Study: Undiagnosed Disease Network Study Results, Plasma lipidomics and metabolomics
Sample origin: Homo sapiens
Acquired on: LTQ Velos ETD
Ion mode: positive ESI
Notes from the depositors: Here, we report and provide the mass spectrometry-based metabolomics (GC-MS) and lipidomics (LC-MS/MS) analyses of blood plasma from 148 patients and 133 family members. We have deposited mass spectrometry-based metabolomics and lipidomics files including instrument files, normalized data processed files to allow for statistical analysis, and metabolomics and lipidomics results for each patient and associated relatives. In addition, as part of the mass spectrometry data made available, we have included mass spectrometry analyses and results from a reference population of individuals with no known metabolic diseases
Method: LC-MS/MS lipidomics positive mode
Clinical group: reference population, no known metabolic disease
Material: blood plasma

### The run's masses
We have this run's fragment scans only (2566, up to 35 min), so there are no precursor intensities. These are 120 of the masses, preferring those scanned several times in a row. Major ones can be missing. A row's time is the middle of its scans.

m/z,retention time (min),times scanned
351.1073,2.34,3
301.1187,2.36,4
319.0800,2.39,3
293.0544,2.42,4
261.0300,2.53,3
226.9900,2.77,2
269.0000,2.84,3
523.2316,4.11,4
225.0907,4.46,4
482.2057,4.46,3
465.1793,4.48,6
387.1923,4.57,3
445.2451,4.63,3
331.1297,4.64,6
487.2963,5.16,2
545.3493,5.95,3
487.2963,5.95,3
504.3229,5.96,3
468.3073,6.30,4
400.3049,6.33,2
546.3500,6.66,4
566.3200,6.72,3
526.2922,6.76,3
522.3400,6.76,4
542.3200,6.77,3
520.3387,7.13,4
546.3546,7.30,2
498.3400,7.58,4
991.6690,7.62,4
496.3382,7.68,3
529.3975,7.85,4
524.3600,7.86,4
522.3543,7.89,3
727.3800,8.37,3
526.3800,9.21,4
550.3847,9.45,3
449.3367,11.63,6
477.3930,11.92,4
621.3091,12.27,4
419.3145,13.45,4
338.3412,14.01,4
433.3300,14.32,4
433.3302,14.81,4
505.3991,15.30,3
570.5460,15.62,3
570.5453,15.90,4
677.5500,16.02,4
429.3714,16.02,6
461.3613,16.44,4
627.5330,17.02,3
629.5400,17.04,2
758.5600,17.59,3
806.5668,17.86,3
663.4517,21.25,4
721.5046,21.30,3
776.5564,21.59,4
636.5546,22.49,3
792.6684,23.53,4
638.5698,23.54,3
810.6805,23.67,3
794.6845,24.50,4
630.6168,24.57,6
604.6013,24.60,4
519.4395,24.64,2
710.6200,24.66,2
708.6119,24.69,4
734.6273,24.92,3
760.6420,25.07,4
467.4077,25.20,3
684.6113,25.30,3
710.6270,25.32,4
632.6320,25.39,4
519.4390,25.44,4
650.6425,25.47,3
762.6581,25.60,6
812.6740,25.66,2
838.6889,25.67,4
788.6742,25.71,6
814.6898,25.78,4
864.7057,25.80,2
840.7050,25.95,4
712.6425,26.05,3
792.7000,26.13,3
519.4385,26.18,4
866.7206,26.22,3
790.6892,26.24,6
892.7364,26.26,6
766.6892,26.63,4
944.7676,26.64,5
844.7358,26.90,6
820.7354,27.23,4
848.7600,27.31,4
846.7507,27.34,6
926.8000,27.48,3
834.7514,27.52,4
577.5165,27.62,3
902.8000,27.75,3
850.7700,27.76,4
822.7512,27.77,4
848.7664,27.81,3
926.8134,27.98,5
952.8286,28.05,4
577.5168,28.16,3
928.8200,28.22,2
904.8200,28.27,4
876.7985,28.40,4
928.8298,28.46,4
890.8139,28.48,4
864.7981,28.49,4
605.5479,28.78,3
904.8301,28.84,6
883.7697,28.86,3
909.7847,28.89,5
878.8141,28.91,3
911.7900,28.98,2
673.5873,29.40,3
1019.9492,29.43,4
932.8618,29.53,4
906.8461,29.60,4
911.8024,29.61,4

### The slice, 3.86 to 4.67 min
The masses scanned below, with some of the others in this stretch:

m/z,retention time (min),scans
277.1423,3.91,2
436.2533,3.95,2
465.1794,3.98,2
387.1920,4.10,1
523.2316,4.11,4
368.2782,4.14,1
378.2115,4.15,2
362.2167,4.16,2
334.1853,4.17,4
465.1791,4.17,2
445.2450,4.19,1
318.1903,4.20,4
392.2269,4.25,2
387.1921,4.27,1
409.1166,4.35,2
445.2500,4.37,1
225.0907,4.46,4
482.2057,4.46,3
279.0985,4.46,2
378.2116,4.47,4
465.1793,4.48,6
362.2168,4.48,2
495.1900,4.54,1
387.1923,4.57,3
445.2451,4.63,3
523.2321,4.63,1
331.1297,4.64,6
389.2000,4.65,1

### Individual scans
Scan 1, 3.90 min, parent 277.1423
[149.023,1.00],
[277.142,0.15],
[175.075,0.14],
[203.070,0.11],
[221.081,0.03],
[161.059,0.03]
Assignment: C16H21O4+; most likely C16H20O4 as [M+H]+. No structure assigned.
Fragment ions: m/z 149.023 C8H5O3+ | m/z 175.075 C11H11O2+ | m/z 203.070 C12H11O3+ (loss of C4H10O) | m/z 277.142 C16H21O4+ precursor

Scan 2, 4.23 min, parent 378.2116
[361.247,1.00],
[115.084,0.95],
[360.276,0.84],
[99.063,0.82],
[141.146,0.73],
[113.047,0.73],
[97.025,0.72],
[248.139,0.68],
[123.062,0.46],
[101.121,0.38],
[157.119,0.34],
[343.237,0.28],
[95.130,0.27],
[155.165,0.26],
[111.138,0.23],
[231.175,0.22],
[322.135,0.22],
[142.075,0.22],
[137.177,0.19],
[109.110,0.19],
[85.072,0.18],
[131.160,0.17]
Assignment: Ion formula probably C17H32NO8+. This scan alone may not settle the call. Some main peaks are unassigned, so the spectrum may be mixed.

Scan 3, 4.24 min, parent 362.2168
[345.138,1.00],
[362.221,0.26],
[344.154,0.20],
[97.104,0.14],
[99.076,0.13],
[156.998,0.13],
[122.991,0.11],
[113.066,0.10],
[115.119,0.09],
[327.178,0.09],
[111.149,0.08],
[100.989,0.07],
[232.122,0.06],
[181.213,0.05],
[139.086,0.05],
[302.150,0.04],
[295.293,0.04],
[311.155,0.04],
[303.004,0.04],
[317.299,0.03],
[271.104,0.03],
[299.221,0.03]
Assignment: Ion formula probably C17H32NO7+. This scan alone may not settle the call. Some main peaks are unassigned, so the spectrum may be mixed.

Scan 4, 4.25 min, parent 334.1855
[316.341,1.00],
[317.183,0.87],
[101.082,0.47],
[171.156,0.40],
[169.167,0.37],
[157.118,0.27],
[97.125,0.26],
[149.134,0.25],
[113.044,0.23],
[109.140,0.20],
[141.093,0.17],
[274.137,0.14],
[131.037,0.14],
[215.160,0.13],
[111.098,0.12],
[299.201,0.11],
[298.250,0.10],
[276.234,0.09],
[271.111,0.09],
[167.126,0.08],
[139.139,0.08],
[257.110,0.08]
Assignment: Ion formula probably C15H28NO7+. This scan alone may not settle the call.

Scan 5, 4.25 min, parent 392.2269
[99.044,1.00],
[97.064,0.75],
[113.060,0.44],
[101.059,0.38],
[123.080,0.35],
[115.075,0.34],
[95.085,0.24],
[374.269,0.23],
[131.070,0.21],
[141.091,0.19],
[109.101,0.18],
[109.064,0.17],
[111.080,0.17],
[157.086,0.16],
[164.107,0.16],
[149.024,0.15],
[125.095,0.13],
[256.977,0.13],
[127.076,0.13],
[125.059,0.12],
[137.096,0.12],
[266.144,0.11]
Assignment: Ion formula probably C18H34NO8+.
Fragment ions: m/z 95.085 C7H11+ | m/z 97.064 C6H9O+ | m/z 99.044 C5H7O2+ | m/z 101.059 C5H9O2+ | m/z 109.064 C7H9O+ | m/z 109.101 C8H13+ | m/z 111.080 C7H11O+ | m/z 113.060 C6H9O2+ | m/z 115.075 C6H11O2+ | m/z 123.080 C8H11O+ | m/z 125.059 C7H9O2+ | m/z 125.095 C8H13O+ | m/z 131.070 C6H11O3+ | m/z 137.096 C9H13O+ | m/z 141.091 C8H13O2+ | m/z 149.024 C8H5O3+ | m/z 157.086 C8H13O3+ | m/z 164.107 C10H14NO+

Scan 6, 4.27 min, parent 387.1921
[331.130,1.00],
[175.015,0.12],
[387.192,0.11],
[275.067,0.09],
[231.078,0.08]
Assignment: Mass differences fit C4H8 to 331.130. Ranked ion formulas (unconfirmed): C19H32O6P+, score 0.52. Under C19H32O6P+: assigned ions: 331.130 C15H24O6P+, 275.067 C11H16O6P+, 231.078 C10H16O4P+, 175.015 C6H8O4P+.

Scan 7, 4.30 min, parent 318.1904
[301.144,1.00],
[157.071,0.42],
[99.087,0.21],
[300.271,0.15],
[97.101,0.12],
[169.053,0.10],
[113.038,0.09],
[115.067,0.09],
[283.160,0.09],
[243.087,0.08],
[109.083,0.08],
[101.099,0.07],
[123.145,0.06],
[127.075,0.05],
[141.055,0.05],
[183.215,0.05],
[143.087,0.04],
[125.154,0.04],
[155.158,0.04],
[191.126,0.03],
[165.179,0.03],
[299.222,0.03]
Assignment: Ion formula C15H28NO6+; adduct and structure open. This scan alone may not settle the call. Some main peaks are unassigned, so the spectrum may be mixed.

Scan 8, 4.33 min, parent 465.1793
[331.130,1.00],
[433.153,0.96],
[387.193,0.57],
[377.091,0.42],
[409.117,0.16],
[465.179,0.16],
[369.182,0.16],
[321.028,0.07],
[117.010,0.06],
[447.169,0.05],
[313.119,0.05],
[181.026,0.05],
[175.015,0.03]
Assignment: Mass differences fit CH4O to 433.153, C4H8 to 409.117. Ranked ion formulas (unconfirmed): C20H35O8P2+, score 0.44.

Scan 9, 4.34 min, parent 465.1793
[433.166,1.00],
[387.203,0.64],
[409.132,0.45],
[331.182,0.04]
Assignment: Ranked ion formulas (unconfirmed): C21H29N4O6S+, score 0.18.

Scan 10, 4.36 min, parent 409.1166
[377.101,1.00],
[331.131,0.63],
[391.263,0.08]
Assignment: Reads as metal adduct ion. This scan alone may not settle the call.

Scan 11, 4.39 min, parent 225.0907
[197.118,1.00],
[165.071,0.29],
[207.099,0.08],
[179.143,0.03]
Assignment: Ion formula C15H13O2+; adduct and structure open. This scan alone may not settle the call. Some main peaks are unassigned, so the spectrum may be mixed.

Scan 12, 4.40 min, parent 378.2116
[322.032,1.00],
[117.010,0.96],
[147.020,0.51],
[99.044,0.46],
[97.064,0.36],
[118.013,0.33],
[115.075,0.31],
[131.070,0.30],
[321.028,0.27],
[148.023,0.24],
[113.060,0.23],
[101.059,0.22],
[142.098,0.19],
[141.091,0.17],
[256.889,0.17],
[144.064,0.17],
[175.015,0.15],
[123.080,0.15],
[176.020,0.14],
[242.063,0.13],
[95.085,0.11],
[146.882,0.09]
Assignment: Ion formula probably C17H32NO8+. This scan alone may not settle the call.

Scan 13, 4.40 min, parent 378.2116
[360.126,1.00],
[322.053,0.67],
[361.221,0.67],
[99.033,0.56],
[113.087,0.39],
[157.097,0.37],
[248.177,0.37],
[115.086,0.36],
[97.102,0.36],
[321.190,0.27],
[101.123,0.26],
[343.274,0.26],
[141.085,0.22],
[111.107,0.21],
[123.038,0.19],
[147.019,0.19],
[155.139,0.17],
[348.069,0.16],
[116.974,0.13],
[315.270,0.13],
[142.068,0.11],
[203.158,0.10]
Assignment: Ion formula probably C17H32NO8+. This scan alone may not settle the call.

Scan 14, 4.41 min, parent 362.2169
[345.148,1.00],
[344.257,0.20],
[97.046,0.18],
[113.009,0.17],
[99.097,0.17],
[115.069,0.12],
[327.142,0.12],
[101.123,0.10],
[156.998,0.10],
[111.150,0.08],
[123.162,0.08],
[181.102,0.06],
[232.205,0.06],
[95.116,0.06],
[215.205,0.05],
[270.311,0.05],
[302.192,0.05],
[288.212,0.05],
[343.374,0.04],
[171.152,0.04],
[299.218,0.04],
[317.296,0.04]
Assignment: Ion formula probably C17H32NO7+. This scan alone may not settle the call. Some main peaks are unassigned, so the spectrum may be mixed.

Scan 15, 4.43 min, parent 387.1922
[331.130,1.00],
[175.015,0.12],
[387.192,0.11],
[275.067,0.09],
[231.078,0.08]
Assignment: Mass differences fit C4H8 to 331.130. Ranked ion formulas (unconfirmed): C19H32O6P+, score 0.48.

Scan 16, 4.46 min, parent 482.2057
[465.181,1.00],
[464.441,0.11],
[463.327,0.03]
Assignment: Ranked ion formulas (unconfirmed): C29H28N3O4+, score 0.85; C24H33N3NaO4S+, score 0.09.

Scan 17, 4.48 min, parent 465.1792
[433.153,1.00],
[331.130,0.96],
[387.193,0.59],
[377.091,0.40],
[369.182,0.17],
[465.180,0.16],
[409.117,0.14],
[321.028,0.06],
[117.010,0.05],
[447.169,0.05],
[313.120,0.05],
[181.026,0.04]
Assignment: Mass differences fit CH4O to 433.153, C4H8 to 409.117. Ranked ion formulas (unconfirmed): C20H35O8P2+, score 0.57. If right, neutral C20H34O8P2, [M+H]+. Under C20H35O8P2+: fragment formulas: 447.169 C20H33O7P2+, 433.153 C19H31O7P2+, 409.117 C16H27O8P2+, 377.091 C15H23O7P2+, 369.182 C19H30O5P+, 321.028 C11H15O7P2+, 313.120 C15H22O5P+, 181.026 C5H10O5P+.

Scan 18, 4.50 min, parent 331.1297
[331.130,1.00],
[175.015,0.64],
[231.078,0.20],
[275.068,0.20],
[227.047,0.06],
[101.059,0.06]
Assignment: Ion formula probably C15H24O6P+.
Fragment ions: m/z 101.059 C5H9O2+ | m/z 175.015 C6H8O4P+ | m/z 227.047 C10H12O4P+ | m/z 231.078 C10H16O4P+ | m/z 275.068 C11H16O6P+ (loss of C4H8) | m/z 331.130 C15H24O6P+ precursor
Possible structures for C15H23O6P [M+H]+ (probability): CCCCOP(=O)(OCC1(CO)COC1)Oc1ccccc1 (in silico), p=15% | not listed, p=85%

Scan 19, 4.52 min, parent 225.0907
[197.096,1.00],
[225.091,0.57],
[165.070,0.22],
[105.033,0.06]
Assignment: Tentatively methyl 2-hydroxy-2,2-diphenylacetate, COC(=O)C(O)(c1ccccc1)c1ccccc1 (C15H14O3, [M+H-H2O]+).
Fragment ions: m/z 105.033 C7H5O+ | m/z 165.070 C13H9+ (loss of C2H4O2) | m/z 197.096 C14H13O+ (loss of CO) | m/z 225.091 C15H13O2+ precursor
Possible structures for C15H14O3 [M+H-H2O]+ (probability): methyl 2-hydroxy-2,2-diphenylacetate, COC(=O)C(O)(c1ccccc1)c1ccccc1, p=69% | not listed, p=31%

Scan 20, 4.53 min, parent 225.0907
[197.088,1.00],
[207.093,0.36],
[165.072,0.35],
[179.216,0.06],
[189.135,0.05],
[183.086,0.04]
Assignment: Ion formula C15H13O2+; adduct and structure open. This scan alone may not settle the call. Some main peaks are unassigned, so the spectrum may be mixed.

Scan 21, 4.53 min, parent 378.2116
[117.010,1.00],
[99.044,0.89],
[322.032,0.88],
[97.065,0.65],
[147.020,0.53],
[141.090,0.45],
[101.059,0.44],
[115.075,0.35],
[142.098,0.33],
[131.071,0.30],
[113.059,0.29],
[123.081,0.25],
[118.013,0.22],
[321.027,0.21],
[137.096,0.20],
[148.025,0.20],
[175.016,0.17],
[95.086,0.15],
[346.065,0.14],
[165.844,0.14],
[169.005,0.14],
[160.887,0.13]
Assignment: Ion formula probably C17H32NO8+. This scan alone may not settle the call.
Fragment ions: m/z 95.086 C7H11+ | m/z 97.065 C6H9O+ | m/z 99.044 C5H7O2+ | m/z 101.059 C5H9O2+ | m/z 113.059 C6H9O2+ | m/z 115.075 C6H11O2+ | m/z 123.081 C8H11O+ | m/z 131.071 C6H11O3+ | m/z 137.096 C9H13O+ | m/z 141.090 C8H13O2+

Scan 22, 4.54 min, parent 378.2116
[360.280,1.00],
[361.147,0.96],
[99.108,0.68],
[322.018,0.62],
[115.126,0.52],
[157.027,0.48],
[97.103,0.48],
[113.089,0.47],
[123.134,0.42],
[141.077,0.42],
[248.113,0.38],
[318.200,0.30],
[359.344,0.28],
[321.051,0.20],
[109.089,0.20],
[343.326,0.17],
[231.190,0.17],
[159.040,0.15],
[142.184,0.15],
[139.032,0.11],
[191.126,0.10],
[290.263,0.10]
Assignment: Ion formula probably C17H32NO8+. This scan alone may not settle the call. Some main peaks are unassigned, so the spectrum may be mixed.

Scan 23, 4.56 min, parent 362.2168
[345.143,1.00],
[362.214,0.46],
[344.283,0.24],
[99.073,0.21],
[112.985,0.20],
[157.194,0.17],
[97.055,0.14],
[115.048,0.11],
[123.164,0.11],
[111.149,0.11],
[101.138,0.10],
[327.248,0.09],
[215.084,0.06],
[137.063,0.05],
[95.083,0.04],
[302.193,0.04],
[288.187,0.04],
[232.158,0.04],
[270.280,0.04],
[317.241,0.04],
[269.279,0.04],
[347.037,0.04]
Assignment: Ion formula probably C17H32NO7+. This scan alone may not settle the call. Some main peaks are unassigned, so the spectrum may be mixed.

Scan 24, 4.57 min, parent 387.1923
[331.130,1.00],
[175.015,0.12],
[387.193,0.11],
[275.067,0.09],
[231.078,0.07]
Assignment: Ion formula probably C22H23N6O+. May be an in-source fragment.
Fragment ions: m/z 331.130 C18H15N6O+ (loss of C4H8) | m/z 387.193 C22H23N6O+ precursor

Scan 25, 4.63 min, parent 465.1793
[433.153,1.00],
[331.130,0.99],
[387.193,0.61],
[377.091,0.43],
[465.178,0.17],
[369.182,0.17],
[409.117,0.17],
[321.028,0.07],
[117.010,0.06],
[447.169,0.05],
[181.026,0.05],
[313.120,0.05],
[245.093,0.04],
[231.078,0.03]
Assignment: Mass differences fit CH4O to 433.153, C4H8 to 409.117. Ranked ion formulas (unconfirmed): C20H35O8P2+, score 0.43.

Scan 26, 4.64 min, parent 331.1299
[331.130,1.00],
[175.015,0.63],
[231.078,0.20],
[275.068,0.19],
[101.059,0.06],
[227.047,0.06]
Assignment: Ion formula probably C15H24O6P+.
Fragment ions: m/z 101.059 C5H9O2+ | m/z 175.015 C6H8O4P+ | m/z 227.047 C10H12O4P+ | m/z 231.078 C10H16O4P+ | m/z 275.068 C11H16O6P+ (loss of C4H8) | m/z 331.130 C15H24O6P+ precursor
Possible structures for C15H23O6P [M+H]+ (probability): CCCCOP(=O)(OCC1(CO)COC1)Oc1ccccc1 (in silico), p=15% | not listed, p=85%

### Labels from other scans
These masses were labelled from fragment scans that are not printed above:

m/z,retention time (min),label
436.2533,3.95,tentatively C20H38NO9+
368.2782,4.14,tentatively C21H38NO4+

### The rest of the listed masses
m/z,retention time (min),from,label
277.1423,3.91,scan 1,probably C16H20O4 [M+H]+
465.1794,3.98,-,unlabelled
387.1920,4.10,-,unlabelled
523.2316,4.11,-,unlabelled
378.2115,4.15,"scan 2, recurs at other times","tentatively C17H32NO8+ (the spectrum may be mixed) (perhaps background, or a peak's tail)"
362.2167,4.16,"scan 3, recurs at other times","tentatively C17H32NO7+ (the spectrum may be mixed) (perhaps background, or a peak's tail)"
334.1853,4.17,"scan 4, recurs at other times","tentatively C15H28NO7+ (perhaps background, or a peak's tail)"
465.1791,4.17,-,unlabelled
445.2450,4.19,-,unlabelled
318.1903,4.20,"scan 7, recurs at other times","probably C15H28NO6+ (the spectrum may be mixed) (perhaps background, or a peak's tail)"
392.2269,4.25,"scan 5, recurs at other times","tentatively C18H34NO8+ (perhaps background, or a peak's tail)"
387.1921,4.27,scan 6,unlabelled
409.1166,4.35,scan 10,probably a metal adduct ion
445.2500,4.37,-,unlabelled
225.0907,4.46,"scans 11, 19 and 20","tentatively methyl 2-hydroxy-2,2-diphenylacetate, C15H14O3 [M+H-H2O]+"
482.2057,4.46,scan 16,unlabelled
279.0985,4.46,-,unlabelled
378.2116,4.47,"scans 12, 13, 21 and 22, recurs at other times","tentatively C17H32NO8+ (perhaps background, or a peak's tail)"
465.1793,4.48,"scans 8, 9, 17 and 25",unlabelled
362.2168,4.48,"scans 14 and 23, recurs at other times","tentatively C17H32NO7+ (the spectrum may be mixed) (perhaps background, or a peak's tail)"
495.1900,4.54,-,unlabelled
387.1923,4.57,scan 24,tentatively C22H23N6O+
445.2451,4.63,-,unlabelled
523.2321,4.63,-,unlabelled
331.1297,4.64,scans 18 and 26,tentatively C15H24O6P+
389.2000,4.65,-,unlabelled